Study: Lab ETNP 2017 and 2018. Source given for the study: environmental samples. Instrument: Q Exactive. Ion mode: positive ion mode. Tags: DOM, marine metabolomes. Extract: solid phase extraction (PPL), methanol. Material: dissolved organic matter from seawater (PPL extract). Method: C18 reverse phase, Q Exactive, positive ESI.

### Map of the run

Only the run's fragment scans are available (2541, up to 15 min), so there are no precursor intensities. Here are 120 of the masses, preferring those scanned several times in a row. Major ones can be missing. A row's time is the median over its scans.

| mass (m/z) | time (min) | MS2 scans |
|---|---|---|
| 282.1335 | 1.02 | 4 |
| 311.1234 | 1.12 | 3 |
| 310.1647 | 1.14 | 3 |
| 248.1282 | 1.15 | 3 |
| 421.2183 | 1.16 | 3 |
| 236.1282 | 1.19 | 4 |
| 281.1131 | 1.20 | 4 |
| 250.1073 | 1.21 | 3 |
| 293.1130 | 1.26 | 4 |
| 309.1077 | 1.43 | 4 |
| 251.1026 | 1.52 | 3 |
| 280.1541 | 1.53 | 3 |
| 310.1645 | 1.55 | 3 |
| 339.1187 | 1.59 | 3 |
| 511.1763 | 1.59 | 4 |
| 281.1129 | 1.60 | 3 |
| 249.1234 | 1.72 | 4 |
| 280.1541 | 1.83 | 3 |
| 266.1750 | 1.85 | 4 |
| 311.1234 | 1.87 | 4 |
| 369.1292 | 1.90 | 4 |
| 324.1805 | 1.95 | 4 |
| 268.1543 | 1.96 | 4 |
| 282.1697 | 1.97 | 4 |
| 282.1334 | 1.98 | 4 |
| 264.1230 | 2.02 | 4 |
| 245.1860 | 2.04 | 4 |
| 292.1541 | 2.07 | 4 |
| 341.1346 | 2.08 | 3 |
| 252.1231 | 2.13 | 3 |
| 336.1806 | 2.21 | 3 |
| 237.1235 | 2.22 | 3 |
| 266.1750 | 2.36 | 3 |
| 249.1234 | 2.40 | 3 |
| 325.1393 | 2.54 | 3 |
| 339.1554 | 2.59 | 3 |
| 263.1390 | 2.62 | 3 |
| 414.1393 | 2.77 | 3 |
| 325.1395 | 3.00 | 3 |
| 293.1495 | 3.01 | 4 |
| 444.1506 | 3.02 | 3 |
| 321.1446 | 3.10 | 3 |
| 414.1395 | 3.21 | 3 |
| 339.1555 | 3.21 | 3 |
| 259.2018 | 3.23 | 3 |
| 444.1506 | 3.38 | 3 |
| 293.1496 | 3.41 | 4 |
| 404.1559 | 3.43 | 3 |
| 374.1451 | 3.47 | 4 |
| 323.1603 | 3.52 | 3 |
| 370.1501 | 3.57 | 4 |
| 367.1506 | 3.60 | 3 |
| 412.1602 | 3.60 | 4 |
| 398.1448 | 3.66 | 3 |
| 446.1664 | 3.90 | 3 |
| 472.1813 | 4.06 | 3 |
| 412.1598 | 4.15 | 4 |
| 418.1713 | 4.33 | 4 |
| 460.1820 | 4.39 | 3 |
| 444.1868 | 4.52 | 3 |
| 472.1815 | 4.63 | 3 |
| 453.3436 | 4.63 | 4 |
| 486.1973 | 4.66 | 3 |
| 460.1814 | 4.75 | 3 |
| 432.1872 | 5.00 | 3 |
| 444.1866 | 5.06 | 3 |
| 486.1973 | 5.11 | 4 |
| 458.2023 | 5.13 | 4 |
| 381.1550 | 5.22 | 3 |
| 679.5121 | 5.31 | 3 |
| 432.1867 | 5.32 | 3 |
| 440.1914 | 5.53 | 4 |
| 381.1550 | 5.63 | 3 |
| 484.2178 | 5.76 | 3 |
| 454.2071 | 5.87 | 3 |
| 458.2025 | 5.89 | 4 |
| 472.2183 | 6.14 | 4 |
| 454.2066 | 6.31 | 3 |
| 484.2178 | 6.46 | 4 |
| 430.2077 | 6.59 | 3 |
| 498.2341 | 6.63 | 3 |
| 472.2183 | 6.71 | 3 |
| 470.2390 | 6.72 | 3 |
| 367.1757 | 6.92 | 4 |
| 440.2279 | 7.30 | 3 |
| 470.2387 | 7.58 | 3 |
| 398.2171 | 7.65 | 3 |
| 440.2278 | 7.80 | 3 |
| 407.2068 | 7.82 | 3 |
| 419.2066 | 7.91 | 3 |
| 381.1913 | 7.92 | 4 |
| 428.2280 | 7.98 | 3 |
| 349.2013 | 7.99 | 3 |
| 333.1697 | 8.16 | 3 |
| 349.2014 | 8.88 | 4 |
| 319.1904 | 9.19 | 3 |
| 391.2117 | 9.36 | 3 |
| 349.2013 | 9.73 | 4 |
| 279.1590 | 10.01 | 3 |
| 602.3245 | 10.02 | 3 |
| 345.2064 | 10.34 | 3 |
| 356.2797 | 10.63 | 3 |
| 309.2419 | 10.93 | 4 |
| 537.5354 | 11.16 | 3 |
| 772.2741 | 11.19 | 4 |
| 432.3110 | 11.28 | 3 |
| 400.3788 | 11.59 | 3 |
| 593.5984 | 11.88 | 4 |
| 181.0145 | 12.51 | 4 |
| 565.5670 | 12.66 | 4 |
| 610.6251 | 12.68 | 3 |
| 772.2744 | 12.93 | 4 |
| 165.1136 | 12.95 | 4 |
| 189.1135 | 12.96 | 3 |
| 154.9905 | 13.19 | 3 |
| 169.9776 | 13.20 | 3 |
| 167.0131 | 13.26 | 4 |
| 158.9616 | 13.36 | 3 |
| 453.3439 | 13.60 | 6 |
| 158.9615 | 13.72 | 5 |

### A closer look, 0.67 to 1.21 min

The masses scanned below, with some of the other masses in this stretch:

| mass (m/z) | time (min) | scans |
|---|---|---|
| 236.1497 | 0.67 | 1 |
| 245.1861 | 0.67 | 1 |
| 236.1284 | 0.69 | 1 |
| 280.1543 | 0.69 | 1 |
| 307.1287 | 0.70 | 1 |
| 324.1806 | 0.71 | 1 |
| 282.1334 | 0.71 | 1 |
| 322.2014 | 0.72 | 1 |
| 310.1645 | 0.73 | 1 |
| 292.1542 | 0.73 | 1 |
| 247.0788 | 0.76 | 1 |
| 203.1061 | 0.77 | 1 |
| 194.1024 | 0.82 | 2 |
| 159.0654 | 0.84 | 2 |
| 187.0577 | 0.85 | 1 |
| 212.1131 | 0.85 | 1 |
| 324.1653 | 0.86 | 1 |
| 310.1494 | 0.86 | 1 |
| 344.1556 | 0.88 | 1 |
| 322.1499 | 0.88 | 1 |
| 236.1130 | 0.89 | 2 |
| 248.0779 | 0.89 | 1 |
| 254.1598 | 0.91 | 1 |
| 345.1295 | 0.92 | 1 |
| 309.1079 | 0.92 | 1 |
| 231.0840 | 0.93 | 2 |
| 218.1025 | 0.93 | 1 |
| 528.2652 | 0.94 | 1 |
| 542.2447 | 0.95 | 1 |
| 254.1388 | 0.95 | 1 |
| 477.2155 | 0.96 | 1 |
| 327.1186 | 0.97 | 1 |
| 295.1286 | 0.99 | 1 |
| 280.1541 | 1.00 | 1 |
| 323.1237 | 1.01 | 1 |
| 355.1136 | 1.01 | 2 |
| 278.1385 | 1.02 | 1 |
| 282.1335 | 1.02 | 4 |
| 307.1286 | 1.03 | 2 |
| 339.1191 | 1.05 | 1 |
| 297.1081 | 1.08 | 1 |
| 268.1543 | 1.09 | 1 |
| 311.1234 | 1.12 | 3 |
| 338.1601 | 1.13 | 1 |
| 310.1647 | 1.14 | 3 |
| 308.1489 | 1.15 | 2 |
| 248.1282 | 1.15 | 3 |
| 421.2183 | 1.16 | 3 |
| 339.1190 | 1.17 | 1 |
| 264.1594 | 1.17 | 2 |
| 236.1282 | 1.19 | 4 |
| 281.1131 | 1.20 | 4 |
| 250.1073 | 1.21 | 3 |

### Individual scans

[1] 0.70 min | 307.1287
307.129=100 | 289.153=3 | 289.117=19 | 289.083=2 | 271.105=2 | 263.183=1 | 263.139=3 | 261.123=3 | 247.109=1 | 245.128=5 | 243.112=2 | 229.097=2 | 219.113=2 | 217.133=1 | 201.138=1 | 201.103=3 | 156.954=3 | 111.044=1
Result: Ion formula C15H19N2O5+; adduct and structure open. (p = 1.00).
Peak assignments:
307.129: precursor
289.117: C15H17N2O4+
263.139: C14H19N2O3+
261.123: C14H17N2O3+
245.128: C14H17N2O2+
243.112: C14H15N2O2+
229.097: C13H13N2O2+
219.113: C12H15N2O2+
201.103: C12H13N2O+

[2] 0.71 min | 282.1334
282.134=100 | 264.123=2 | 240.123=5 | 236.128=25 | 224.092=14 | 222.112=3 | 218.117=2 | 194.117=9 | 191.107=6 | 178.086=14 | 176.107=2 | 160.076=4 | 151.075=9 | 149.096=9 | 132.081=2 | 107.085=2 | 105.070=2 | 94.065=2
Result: Likely formula C14H19NO5 ([M+H]+, ion C14H20NO5+). (p = 0.96).
Possible structures for C14H19NO5 [M+H]+ (probability):
CC(=O)C=CC=C(C)C1CNC(C(=O)O)C1CC(=O)O (in silico), p=0.22
not listed, p=0.78
Peak assignments:
282.134: precursor
264.123: C14H18NO4+
240.123: C12H18NO4+
236.128: C13H18NO3+
224.092: C11H14NO4+
222.112: C12H16NO3+
218.117: C13H16NO2+
194.117: C11H16NO2+
191.107: C12H15O2+
178.086: C10H12NO2+
176.107: C11H14NO+
160.076: C10H10NO+
151.075: C9H11O2+
149.096: C10H13O+
132.081: C9H10N+
107.085: C8H11+
105.070: C8H9+
94.065: C6H8N+

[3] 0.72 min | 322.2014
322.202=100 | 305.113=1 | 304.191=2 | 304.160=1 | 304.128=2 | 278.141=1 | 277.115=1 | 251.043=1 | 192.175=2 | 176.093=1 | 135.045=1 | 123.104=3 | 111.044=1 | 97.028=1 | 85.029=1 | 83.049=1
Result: Best ion formula, uncertain: C18H28NO4+. (p = 0.90).
Peak assignments:
322.202: precursor
304.191: C18H26NO3+
192.175: C13H22N+
176.093: C7H14NO4+
135.045: C8H7O2+
111.044: C6H7O2+
97.028: C5H5O2+
85.029: C4H5O2+
83.049: C5H7O+

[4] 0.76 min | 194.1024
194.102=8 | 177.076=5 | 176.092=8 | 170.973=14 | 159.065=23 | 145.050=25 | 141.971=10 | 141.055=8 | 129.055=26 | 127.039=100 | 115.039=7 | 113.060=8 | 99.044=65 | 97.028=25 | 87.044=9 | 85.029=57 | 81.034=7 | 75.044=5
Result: Likely formula C7H12O5 ([M+NH4]+, ion C7H16NO5+). (p = 0.97).
Peak assignments:
194.102: precursor
177.076: C7H13O5+
176.092: C7H14NO4+
159.065: C7H11O4+
145.050: C6H9O4+
141.055: C7H9O3+
129.055: C6H9O3+
127.039: C6H7O3+
115.039: C5H7O3+
113.060: C6H9O2+
99.044: C5H7O2+
97.028: C5H5O2+
87.044: C4H7O2+
85.029: C4H5O2+
81.034: C5H5O+
75.044: C3H7O2+

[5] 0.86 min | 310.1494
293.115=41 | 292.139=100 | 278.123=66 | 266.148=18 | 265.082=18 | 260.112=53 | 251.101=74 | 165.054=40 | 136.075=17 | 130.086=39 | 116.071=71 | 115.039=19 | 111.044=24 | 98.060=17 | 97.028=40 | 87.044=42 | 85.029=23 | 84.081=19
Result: Likely formula C12H23NO8 ([M+H]+, ion C12H24NO8+). (p = 0.90).
Peak assignments:
292.139: C12H22NO7+
278.123: C11H20NO7+
165.054: C9H9O3+
136.075: C8H10NO+
130.086: C6H12NO2+
116.071: C5H10NO2+
115.039: C5H7O3+
111.044: C6H7O2+
98.060: C5H8NO+
97.028: C5H5O2+
87.044: C4H7O2+
85.029: C4H5O2+
84.081: C5H10N+

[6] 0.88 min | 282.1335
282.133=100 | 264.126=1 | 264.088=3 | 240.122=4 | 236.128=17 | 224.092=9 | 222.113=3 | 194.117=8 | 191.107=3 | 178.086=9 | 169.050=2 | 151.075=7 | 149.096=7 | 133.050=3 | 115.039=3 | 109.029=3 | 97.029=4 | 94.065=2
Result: Likely formula C14H19NO5 ([M+H]+, ion C14H20NO5+). (p = 0.91).
Peak assignments:
282.133: precursor
236.128: C13H18NO3+
224.092: C11H14NO4+
222.113: C12H16NO3+
194.117: C11H16NO2+
191.107: C12H15O2+
178.086: C10H12NO2+
169.050: C8H9O4+
151.075: C9H11O2+
149.096: C10H13O+
133.050: C5H9O4+
115.039: C5H7O3+
109.029: C6H5O2+
97.029: C5H5O2+
94.065: C6H8N+

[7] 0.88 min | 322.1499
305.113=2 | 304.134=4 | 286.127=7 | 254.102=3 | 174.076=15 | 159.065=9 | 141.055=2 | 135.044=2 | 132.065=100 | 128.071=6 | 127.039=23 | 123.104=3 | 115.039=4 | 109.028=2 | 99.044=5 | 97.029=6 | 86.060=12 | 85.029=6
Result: Likely formula C13H23NO8 ([M+H]+, ion C13H24NO8+). A better scan would help confirm this. (p = 0.73).
Peak assignments:
174.076: C7H12NO4+
159.065: C7H11O4+
132.065: C5H10NO3+
128.071: C6H10NO2+
127.039: C6H7O3+
115.039: C5H7O3+
99.044: C5H7O2+
97.029: C5H5O2+
86.060: C4H8NO+
85.029: C4H5O2+

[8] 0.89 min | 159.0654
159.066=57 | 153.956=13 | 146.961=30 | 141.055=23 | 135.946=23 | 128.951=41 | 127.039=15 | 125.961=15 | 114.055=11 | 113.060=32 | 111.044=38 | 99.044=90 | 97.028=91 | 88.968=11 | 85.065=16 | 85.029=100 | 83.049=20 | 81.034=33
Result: Elutes with scan 4, and together they fit one molecule, C7H12O5, as [M+NH4]+ there and [M+H-H2O]+ here. The ion is then C7H11O4+.
Peak assignments:
159.066: precursor
141.055: C7H9O3+
127.039: C6H7O3+
113.060: C6H9O2+
111.044: C6H7O2+
99.044: C5H7O2+
97.028: C5H5O2+
85.065: C5H9O+
85.029: C4H5O2+
83.049: C5H7O+
81.034: C5H5O+

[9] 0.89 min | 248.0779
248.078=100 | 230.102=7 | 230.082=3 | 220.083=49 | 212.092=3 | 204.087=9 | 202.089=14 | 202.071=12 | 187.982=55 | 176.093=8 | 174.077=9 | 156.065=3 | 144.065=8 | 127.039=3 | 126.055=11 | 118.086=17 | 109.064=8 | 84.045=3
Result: Best ion formula, uncertain: C10H10N5O3+.

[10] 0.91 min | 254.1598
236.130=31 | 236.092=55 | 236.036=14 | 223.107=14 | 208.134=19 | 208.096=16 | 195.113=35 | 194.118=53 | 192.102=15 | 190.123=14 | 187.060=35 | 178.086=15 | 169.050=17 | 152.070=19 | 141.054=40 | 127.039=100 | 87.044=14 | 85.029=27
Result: Best ion formula, uncertain: C10H24NO6+. This ion alone may not settle the call.

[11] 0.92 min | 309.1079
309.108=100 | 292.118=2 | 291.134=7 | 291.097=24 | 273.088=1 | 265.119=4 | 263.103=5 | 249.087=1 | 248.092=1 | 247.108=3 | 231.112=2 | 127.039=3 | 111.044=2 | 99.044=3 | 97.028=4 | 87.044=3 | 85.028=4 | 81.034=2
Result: Likely formula C14H16N2O6 ([M+H]+, ion C14H17N2O6+). (p = 0.87).
Possible structures for C14H16N2O6 [M+H]+ (probability):
Indicaxanthin, O=C([O-])C1=CC(=CC=[N+]2CCCC2C(=O)O)CC(C(=O)O)N1, p=0.33
not listed, p=0.67
Peak assignments:
309.108: precursor
291.097: C14H15N2O5+
273.088: C14H13N2O4+
265.119: C13H17N2O4+
263.103: C13H15N2O4+
249.087: C12H13N2O4+
248.092: C13H14NO4+
247.108: C13H15N2O3+
231.112: C13H15N2O2+
127.039: C6H7O3+
111.044: C6H7O2+
99.044: C5H7O2+
97.028: C5H5O2+
87.044: C4H7O2+
85.028: C4H5O2+
81.034: C5H5O+

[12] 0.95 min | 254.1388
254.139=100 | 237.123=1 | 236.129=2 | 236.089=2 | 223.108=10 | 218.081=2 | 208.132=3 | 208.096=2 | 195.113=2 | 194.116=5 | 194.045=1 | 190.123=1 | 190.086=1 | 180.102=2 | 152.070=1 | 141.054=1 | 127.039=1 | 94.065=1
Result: Best ion formula, uncertain: C13H20NO4+. A better scan would help confirm this.

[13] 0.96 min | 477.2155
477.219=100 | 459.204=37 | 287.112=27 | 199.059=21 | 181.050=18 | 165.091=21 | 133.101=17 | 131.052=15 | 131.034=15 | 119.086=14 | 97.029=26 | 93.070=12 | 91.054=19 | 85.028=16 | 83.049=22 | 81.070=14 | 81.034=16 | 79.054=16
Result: Ranked ion formulas (unconfirmed): C22H37O9S+, score 0.29. Precursor loses H2O to 459.204. Fragments with one fitting formula: 133.101 C10H13+, 131.034 C5H7O4+, 119.086 C9H11+, 97.029 C5H5O2+, 93.070 C7H9+, 91.054 C7H7+, 85.028 C4H5O2+, 83.049 C5H7O+, 81.070 C6H9+, 81.034 C5H5O+, 79.054 C6H7+. Commonly read as 91.054 (benzyl or tropylium), though other structures fit.

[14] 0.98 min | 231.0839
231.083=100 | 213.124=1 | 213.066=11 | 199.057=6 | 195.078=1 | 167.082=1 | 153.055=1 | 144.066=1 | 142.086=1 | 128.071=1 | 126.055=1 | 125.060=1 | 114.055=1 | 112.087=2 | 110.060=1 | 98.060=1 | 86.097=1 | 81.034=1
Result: Likely formula C8H16O6 ([M+Na]+, ion C8H16NaO6+).

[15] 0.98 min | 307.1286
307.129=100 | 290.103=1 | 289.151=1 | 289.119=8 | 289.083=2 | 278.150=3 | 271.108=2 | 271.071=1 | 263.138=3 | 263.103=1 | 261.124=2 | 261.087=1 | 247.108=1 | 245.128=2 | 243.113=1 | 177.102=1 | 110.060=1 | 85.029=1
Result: Ion formula C15H19N2O5+; adduct and structure open. (p = 0.99).
Peak assignments:
307.129: precursor
289.119: C15H17N2O4+
271.108: C15H15N2O3+
263.138: C14H19N2O3+
263.103: C13H15N2O4+
261.124: C14H17N2O3+
261.087: C13H13N2O4+
247.108: C13H15N2O3+
245.128: C14H17N2O2+
243.113: C14H15N2O2+
177.102: C10H13N2O+
110.060: C6H8NO+
85.029: C4H5O2+

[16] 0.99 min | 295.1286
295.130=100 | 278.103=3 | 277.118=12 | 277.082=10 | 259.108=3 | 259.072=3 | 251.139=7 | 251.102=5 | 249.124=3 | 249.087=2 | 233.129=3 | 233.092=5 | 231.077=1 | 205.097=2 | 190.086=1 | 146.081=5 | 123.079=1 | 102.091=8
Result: Ion formula C14H19N2O5+; adduct and structure open. (p = 1.00).
Peak assignments:
295.130: precursor
278.103: C14H16NO5+
277.118: C14H17N2O4+
259.108: C14H15N2O3+
251.139: C13H19N2O3+
251.102: C12H15N2O4+
249.124: C13H17N2O3+
249.087: C12H13N2O4+
233.129: C13H17N2O2+
233.092: C12H13N2O3+
231.077: C12H11N2O3+
205.097: C11H13N2O2+
190.086: C11H12NO2+
146.081: C6H12NO3+
102.091: C5H12NO+

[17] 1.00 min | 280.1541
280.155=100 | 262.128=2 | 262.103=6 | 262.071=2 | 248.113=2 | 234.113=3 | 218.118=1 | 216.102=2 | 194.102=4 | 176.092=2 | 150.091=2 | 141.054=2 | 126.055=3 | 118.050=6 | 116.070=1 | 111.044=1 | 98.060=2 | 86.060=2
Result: Best ion formula, uncertain: C15H22NO4+. (p = 0.88).
Peak assignments:
280.155: precursor
234.113: C13H16NO3+
218.118: C13H16NO2+
216.102: C13H14NO2+
176.092: C7H14NO4+
150.091: C9H12NO+
141.054: C7H9O3+
126.055: C6H8NO2+
118.050: C4H8NO3+
116.070: C5H10NO2+
111.044: C6H7O2+
98.060: C5H8NO+
86.060: C4H8NO+

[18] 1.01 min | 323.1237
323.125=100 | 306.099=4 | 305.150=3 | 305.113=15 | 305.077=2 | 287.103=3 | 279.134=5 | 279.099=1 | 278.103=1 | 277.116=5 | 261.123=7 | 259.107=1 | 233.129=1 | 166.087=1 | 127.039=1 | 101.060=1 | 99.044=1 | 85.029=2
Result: Ion formula C15H19N2O6+; adduct and structure open. (p = 1.00).
Peak assignments:
323.125: precursor
305.113: C15H17N2O5+
287.103: C15H15N2O4+
279.134: C14H19N2O4+
278.103: C14H16NO5+
261.123: C14H17N2O3+
259.107: C14H15N2O3+
233.129: C13H17N2O2+
166.087: C9H12NO2+
127.039: C6H7O3+
101.060: C5H9O2+
99.044: C5H7O2+
85.029: C4H5O2+

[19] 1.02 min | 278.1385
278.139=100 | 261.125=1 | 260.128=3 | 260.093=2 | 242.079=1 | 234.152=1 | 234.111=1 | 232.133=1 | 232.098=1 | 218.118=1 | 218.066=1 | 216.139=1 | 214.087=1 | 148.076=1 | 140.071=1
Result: Ion formula C15H20NO4+; adduct and structure open. (p = 1.00).
Peak assignments:
278.139: precursor
260.128: C15H18NO3+
232.133: C14H18NO2+
232.098: C13H14NO3+
218.118: C13H16NO2+
216.139: C14H18NO+
214.087: C13H12NO2+
148.076: C9H10NO+
140.071: C7H10NO2+

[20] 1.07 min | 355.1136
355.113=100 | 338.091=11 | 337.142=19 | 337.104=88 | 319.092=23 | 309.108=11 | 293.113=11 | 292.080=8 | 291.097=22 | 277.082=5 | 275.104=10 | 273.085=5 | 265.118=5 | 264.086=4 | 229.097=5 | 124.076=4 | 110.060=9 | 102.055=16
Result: Likely formula C15H18N2O8 ([M+H]+, ion C15H19N2O8+). (p = 0.84).
Possible structures for C15H18N2O8 [M+H]+ (probability):
O=C(O)CCCC(NC=CC1=CC(C(=O)O)=NC(C(=O)O)C1)C(=O)O (in silico), p=0.08
Nc1c(CC(=O)O)c(N)c(CC(=O)O)c(CC(=O)O)c1CCC(=O)O, p=0.04
Nc1c(CCC(=O)O)c(CC(=O)O)c(N)c(CC(=O)O)c1CC(=O)O, p=0.03
not listed, p=0.85
Peak assignments:
355.113: precursor
337.104: C15H17N2O7+
319.092: C15H15N2O6+
309.108: C14H17N2O6+
293.113: C14H17N2O5+
291.097: C14H15N2O5+
277.082: C13H13N2O5+
265.118: C13H17N2O4+
264.086: C13H14NO5+
229.097: C13H13N2O2+
124.076: C7H10NO+
110.060: C6H8NO+
102.055: C4H8NO2+

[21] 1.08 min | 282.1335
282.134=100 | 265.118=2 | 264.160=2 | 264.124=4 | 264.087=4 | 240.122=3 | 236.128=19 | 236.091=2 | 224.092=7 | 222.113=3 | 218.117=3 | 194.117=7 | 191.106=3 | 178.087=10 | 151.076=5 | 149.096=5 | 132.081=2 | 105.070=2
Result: Likely formula C14H19NO5 ([M+H]+, ion C14H20NO5+). (p = 0.93). Likely class: Carboxylic acids and derivatives.
Possible structures for C14H19NO5 [M+H]+ (probability):
CC(=O)C=CC=C(C)C1CNC(C(=O)O)C1CC(=O)O (in silico), p=0.22
not listed, p=0.78
Peak assignments:
282.134: precursor
236.128: C13H18NO3+
236.091: C12H14NO4+
224.092: C11H14NO4+
222.113: C12H16NO3+
218.117: C13H16NO2+
194.117: C11H16NO2+
191.106: C12H15O2+
178.087: C10H12NO2+
151.076: C9H11O2+
149.096: C10H13O+
132.081: C9H10N+
105.070: C8H9+

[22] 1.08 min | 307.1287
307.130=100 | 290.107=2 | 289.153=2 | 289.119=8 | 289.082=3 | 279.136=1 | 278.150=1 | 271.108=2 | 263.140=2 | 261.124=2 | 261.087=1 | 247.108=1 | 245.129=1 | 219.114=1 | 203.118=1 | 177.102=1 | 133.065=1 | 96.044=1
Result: Ion formula C15H19N2O5+; adduct and structure open. (p = 0.99).
Peak assignments:
307.130: precursor
289.119: C15H17N2O4+
271.108: C15H15N2O3+
263.140: C14H19N2O3+
261.124: C14H17N2O3+
261.087: C13H13N2O4+
247.108: C13H15N2O3+
245.129: C14H17N2O2+
203.118: C12H15N2O+
177.102: C10H13N2O+
133.065: C9H9O+
96.044: C5H6NO+

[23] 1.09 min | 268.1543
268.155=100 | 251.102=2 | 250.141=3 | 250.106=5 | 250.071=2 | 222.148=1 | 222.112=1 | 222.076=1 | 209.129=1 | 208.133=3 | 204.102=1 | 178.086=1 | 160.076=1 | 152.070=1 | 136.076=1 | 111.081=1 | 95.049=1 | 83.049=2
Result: Ion formula C14H22NO4+; adduct and structure open. (p = 0.94).
Peak assignments:
268.155: precursor
222.148: C13H20NO2+
222.112: C12H16NO3+
208.133: C12H18NO2+
204.102: C12H14NO2+
178.086: C10H12NO2+
152.070: C8H10NO2+
136.076: C8H10NO+
111.081: C7H11O+
95.049: C6H7O+
83.049: C5H7O+

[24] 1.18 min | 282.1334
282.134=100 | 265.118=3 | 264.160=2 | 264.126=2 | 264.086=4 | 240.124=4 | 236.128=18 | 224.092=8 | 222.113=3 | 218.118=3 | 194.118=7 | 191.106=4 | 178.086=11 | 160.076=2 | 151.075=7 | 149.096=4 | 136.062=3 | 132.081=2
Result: Likely formula C14H19NO5 ([M+H]+, ion C14H20NO5+). (p = 0.92).
Possible structures for C14H19NO5 [M+H]+ (probability):
CC(=O)C=CC=C(C)C1CNC(C(=O)O)C1CC(=O)O (in silico), p=0.22
not listed, p=0.78
Peak assignments:
282.134: precursor
240.124: C12H18NO4+
236.128: C13H18NO3+
224.092: C11H14NO4+
222.113: C12H16NO3+
218.118: C13H16NO2+
194.118: C11H16NO2+
191.106: C12H15O2+
178.086: C10H12NO2+
160.076: C10H10NO+
151.075: C9H11O2+
149.096: C10H13O+
132.081: C9H10N+

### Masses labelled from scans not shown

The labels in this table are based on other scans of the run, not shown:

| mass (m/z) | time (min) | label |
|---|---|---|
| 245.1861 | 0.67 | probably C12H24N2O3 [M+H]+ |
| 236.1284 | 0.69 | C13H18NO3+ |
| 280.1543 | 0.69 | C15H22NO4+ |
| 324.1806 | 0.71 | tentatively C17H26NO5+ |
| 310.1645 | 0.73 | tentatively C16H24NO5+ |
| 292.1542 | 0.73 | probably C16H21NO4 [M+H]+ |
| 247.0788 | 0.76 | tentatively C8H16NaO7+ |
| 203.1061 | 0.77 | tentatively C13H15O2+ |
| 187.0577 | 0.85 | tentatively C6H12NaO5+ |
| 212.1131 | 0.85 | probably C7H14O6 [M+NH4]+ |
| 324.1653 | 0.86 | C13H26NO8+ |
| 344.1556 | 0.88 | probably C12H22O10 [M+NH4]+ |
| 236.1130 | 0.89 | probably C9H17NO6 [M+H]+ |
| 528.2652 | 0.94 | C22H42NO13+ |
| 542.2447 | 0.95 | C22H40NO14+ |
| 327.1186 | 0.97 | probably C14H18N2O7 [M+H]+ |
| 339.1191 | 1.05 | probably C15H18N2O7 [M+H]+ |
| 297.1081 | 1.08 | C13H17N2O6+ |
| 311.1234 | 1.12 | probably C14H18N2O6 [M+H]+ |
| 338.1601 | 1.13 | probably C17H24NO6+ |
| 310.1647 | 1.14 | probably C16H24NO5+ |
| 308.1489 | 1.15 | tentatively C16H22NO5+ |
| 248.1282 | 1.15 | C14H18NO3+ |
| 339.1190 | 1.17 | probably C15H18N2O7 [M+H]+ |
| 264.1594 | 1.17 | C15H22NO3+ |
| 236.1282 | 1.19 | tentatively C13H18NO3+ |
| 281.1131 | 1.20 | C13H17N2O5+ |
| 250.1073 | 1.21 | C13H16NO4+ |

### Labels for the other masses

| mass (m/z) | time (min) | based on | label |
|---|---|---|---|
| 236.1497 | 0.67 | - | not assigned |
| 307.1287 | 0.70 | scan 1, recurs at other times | C15H19N2O5+ (perhaps background, or a peak's tail) |
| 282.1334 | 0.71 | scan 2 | probably C14H19NO5 [M+H]+ |
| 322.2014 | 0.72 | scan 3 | tentatively C18H28NO4+ |
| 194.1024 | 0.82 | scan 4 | probably C7H12O5 [M+NH4]+ |
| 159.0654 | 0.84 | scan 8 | C7H11O4+ |
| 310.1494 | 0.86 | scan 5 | probably C12H23NO8 [M+H]+ |
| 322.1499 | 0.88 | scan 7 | probably C13H23NO8 [M+H]+ |
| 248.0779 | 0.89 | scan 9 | tentatively C10H10N5O3+ |
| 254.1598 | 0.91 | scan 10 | tentatively C10H24NO6+ |
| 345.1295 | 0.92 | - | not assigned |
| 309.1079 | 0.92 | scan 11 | probably C14H16N2O6 [M+H]+ |
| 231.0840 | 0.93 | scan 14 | probably C8H16O6 [M+Na]+ |
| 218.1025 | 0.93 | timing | probably [M+H-H2O]+ of the molecule that gives 236.1130 (C9H17NO6) |
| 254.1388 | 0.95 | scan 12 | tentatively C13H20NO4+ |
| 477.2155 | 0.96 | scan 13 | not assigned |
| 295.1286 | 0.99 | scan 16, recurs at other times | C14H19N2O5+ (perhaps background, or a peak's tail) |
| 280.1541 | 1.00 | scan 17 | tentatively C15H22NO4+ |
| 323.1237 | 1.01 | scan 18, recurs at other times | C15H19N2O6+ (perhaps background, or a peak's tail) |
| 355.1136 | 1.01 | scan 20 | probably C15H18N2O8 [M+H]+ |
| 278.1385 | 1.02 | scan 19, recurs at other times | C15H20NO4+ (perhaps background, or a peak's tail) |
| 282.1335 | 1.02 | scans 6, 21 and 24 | probably C14H19NO5 [M+H]+ |
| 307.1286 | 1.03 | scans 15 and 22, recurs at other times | C15H19N2O5+ (perhaps background, or a peak's tail) |
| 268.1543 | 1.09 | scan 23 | C14H22NO4+ |
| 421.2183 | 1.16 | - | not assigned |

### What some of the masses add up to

- At 0.89 min, 2 masses probably come from one molecule, C9H17NO6: 236.1130 [M+H]+ and 218.1025 [M+H-H2O]+.